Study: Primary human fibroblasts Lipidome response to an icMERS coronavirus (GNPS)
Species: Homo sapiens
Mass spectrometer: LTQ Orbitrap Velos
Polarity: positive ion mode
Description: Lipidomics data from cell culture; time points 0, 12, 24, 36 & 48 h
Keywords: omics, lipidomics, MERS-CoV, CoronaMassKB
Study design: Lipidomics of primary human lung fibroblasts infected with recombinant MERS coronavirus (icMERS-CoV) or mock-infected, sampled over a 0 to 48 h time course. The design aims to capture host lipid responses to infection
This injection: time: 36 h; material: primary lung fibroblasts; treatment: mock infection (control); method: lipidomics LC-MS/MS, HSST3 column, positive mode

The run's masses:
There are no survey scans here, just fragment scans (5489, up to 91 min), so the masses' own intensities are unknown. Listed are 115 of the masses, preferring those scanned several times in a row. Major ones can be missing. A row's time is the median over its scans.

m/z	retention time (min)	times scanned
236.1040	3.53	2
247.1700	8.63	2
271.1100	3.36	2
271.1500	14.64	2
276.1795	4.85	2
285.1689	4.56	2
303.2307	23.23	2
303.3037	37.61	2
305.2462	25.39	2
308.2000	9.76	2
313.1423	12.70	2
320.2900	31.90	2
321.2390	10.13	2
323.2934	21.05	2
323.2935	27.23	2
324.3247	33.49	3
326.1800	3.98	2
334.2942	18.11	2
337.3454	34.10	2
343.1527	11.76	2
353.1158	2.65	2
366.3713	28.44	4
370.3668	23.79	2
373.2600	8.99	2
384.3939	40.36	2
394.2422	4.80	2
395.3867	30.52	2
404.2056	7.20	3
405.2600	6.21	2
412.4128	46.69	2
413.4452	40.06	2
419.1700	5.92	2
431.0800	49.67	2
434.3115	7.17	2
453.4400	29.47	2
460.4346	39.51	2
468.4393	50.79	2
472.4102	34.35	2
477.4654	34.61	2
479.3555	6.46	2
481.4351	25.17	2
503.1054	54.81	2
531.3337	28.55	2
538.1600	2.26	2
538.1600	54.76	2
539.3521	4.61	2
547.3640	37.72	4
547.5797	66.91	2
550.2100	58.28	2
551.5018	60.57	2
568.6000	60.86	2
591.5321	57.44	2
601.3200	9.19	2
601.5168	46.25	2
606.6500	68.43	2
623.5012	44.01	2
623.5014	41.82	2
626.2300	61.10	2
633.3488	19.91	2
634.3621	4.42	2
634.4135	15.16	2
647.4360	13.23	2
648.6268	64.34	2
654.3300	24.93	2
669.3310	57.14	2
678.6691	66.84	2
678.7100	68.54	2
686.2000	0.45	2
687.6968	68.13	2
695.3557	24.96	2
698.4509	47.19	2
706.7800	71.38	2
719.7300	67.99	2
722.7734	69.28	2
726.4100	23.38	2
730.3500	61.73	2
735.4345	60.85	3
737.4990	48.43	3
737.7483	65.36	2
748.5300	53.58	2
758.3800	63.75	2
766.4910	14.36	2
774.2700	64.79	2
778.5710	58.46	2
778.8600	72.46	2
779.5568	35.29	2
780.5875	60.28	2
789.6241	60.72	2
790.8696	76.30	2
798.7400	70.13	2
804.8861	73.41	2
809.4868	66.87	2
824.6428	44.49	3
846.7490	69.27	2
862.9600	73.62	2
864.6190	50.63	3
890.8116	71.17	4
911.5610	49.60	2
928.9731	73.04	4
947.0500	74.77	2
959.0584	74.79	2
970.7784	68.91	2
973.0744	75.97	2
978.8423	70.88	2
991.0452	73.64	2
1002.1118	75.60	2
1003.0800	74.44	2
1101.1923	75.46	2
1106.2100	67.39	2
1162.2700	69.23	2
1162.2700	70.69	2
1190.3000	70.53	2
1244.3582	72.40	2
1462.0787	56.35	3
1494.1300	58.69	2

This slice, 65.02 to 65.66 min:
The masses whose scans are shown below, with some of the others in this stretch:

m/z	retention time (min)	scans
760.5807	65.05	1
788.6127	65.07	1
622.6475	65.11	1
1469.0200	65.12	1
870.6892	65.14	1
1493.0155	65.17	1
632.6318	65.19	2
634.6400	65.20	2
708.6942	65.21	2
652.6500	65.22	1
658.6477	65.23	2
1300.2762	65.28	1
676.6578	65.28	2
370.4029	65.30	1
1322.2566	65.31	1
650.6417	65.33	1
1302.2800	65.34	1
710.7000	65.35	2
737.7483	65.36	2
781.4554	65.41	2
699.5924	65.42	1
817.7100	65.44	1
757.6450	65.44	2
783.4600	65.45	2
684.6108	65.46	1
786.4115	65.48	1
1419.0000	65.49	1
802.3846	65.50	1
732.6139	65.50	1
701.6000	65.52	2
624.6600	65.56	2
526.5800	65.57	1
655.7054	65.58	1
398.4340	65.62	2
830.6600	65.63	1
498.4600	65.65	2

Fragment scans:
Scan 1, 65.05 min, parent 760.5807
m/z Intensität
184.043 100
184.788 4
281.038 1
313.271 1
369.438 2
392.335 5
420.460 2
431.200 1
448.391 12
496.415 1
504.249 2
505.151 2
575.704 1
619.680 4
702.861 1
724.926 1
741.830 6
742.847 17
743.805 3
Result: Tentatively the lipid PC 34:1 (C42H82NO8P, [M+H]+). A better scan would help confirm this.
Peak assignments: 392.335 C21H46NO5+; 448.391 C25H55NO3P+

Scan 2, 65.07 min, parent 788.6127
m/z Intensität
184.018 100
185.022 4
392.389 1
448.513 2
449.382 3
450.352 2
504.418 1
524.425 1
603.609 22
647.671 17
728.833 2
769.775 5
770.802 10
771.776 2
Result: Tentative composition C44H87NO8P+. Some main peaks are unassigned, so the spectrum may be mixed.

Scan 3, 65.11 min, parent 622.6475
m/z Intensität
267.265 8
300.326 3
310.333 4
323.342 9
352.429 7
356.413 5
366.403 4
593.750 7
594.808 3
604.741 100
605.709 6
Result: Ion formula C41H84NO2+; adduct and structure open. A better scan would help confirm this.

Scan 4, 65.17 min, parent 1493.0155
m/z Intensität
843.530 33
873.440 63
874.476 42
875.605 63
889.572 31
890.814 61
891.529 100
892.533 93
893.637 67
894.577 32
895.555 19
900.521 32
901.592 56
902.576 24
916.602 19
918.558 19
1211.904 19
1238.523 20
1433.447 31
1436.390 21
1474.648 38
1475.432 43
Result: Tentative composition C83H148NO17P2+. Some main peaks are unassigned, so the spectrum may be mixed.

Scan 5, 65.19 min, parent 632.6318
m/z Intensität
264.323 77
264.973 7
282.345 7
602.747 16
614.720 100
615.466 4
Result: Ion formula C42H82NO2+; adduct and structure open. A better scan would help confirm this. Some main peaks are unassigned, so the spectrum may be mixed.

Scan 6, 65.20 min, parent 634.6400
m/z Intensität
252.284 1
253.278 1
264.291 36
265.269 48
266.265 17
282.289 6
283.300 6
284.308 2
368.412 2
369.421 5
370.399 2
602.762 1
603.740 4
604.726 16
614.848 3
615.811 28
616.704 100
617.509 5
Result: Tentative composition C42H82NO2+. The selected precursor is its M+2 isotope peak.

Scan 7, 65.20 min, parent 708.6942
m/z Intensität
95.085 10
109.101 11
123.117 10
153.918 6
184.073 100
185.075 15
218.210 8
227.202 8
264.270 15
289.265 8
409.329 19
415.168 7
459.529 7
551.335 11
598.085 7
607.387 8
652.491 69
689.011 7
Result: Fragments with one fitting formula: 123.117 C9H15+, 109.101 C8H13+, 95.085 C7H11+. No confident formula. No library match.

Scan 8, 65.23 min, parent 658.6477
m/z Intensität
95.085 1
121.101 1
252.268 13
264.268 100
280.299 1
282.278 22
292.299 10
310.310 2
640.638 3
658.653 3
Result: Ion formula C44H84NO2+; adduct and structure open.
Peak assignments: 252.268 C17H34N+; 264.268 C18H34N+; 282.278 C18H36NO+; 292.299 C20H38N+; 658.653 precursor

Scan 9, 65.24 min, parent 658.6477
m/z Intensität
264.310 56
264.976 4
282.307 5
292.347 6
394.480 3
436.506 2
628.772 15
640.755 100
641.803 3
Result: Ion formula C44H84NO2+; adduct and structure open. A better scan would help confirm this. Some main peaks are unassigned, so the spectrum may be mixed.

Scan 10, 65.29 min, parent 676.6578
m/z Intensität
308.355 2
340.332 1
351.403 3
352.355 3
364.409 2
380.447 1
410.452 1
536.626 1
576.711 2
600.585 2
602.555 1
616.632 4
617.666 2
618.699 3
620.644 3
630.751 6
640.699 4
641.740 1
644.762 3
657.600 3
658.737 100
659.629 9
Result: Ion formula C44H86NO3+; adduct and structure open. A better scan would help confirm this.

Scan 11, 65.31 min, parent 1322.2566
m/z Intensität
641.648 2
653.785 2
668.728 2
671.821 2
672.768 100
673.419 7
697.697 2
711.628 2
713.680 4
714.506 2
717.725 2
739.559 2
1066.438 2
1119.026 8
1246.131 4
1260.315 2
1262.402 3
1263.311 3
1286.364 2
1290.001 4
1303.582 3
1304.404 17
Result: Tentative composition C84H166N2NaO6+. This ion alone may not settle the call. Some main peaks are unassigned, so the spectrum may be mixed.

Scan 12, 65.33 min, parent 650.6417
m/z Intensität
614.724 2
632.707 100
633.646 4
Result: Tentative composition C42H84NO3+. Some main peaks are unassigned, so the spectrum may be mixed.

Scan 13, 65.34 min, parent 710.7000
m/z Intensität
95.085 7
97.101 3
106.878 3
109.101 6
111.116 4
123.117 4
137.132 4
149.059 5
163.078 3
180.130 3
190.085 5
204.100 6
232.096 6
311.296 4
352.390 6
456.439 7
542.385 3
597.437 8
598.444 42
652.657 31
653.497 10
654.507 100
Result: Fragments with one fitting formula: 109.101 C8H13+, 95.085 C7H11+. No confident formula. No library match.

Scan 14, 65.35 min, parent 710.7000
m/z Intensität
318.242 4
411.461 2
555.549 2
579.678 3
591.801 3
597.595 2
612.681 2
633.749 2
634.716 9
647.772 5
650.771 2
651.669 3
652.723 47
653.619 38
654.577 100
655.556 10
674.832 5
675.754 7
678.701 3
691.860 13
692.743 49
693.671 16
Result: Tentative composition C45H92NO4+. Some main peaks are unassigned, so the spectrum may be mixed.

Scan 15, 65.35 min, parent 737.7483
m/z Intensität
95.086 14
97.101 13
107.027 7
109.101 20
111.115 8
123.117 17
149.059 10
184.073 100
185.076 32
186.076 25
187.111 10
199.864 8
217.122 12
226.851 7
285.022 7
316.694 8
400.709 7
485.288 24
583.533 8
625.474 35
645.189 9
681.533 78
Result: Fragments with one fitting formula: 123.117 C9H15+, 109.101 C8H13+, 97.101 C7H13+, 95.086 C7H11+. No confident formula. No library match.

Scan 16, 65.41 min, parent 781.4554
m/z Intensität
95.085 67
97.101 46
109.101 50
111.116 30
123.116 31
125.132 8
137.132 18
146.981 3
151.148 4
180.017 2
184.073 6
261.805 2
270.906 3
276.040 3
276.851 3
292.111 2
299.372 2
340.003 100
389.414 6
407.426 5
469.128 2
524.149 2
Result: Fragments with one fitting formula: 137.132 C10H17+, 125.132 C9H17+, 123.116 C9H15+, 111.116 C8H15+, 109.101 C8H13+, 97.101 C7H13+, 95.085 C7H11+. No confident formula. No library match.

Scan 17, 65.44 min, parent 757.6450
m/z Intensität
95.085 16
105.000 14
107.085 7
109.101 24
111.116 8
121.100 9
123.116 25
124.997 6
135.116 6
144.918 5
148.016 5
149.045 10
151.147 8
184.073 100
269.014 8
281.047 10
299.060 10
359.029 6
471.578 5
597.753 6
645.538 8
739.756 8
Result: Fragments with one fitting formula: 151.147 C11H19+, 135.116 C10H15+, 123.116 C9H15+, 121.100 C9H13+, 111.116 C8H15+, 109.101 C8H13+, 107.085 C8H11+, 95.085 C7H11+. No confident formula. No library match.

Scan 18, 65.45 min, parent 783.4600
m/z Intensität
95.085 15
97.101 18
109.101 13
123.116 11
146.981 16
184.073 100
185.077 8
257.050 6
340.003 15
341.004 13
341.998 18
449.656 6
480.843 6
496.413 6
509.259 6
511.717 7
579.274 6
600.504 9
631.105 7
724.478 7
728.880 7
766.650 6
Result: Fragments with one fitting formula: 123.116 C9H15+, 109.101 C8H13+, 97.101 C7H13+, 95.085 C7H11+. No confident formula. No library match.

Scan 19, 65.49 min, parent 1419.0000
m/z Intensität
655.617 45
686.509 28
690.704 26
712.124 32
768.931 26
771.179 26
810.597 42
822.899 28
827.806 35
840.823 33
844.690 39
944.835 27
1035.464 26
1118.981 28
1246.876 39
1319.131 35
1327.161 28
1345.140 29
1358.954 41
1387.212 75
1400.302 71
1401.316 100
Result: Tentative composition C77H146NO17P2+. Some main peaks are unassigned, so the spectrum may be mixed.

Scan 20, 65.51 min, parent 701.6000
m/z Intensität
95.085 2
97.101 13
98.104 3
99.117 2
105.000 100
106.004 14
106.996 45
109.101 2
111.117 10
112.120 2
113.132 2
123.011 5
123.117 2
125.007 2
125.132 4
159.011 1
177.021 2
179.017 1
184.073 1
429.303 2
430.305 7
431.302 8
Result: Fragments with one fitting formula: 111.117 C8H15+, 97.101 C7H13+. No confident formula. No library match.

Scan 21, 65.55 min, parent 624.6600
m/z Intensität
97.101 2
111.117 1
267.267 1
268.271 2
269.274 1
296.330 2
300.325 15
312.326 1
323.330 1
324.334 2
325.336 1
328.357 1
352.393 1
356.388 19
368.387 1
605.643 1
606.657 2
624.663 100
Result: Candidate ion formulas, none certain: C41H86NO2+ 0.54. Under C41H86NO2+: assigned ions: 606.657 C41H84NO+, 356.388 C23H50NO+, 352.393 C24H50N+, 328.357 C21H46NO+, 323.330 C22H43O+, 312.326 C20H42NO+, 300.325 C19H42NO+, 296.330 C20H42N+, 267.267 C18H35O+, 111.117 C8H15+, 97.101 C7H13+. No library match.

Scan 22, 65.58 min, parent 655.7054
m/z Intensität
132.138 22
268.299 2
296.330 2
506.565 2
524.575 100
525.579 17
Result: Likely inorganic or metal-containing ion.

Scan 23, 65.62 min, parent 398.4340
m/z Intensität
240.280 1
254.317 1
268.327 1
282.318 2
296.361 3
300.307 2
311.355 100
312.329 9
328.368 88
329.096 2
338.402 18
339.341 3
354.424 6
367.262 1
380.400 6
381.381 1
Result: Ion formula C26H56NO+; adduct and structure open. A better scan would help confirm this.

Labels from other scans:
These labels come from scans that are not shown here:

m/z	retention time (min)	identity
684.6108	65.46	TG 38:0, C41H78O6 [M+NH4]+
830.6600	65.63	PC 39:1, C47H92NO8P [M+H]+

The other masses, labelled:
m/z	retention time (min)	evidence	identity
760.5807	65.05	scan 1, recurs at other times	tentatively PC 34:1, C42H82NO8P [M+H]+ (perhaps background, or a peak's tail)
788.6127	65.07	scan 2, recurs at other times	tentatively C44H87NO8P+ (the spectrum may be mixed) (perhaps background, or a peak's tail)
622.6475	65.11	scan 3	probably C41H84NO2+
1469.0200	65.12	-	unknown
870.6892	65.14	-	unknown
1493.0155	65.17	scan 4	tentatively C83H148NO17P2+ (the spectrum may be mixed)
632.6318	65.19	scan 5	probably C42H82NO2+ (the spectrum may be mixed)
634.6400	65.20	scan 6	perhaps an isotope peak of C42H82NO2+
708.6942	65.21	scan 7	unknown
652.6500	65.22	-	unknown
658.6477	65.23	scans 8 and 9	C44H84NO2+
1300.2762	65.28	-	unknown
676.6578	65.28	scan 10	probably C44H86NO3+
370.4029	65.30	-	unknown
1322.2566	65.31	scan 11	tentatively C84H166N2NaO6+ (the spectrum may be mixed)
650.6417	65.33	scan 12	tentatively C42H84NO3+ (the spectrum may be mixed)
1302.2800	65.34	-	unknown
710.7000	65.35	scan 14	tentatively C45H92NO4+ (the spectrum may be mixed)
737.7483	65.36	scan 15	unknown
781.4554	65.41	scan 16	unknown
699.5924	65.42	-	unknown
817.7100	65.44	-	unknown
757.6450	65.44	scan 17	unknown
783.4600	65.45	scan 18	unknown
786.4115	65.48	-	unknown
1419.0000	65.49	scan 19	tentatively C77H146NO17P2+ (the spectrum may be mixed)
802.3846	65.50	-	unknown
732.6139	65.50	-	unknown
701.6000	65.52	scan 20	unknown
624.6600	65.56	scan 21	unknown
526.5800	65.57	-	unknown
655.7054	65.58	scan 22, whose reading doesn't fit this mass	unknown
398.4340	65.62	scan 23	probably C26H56NO+
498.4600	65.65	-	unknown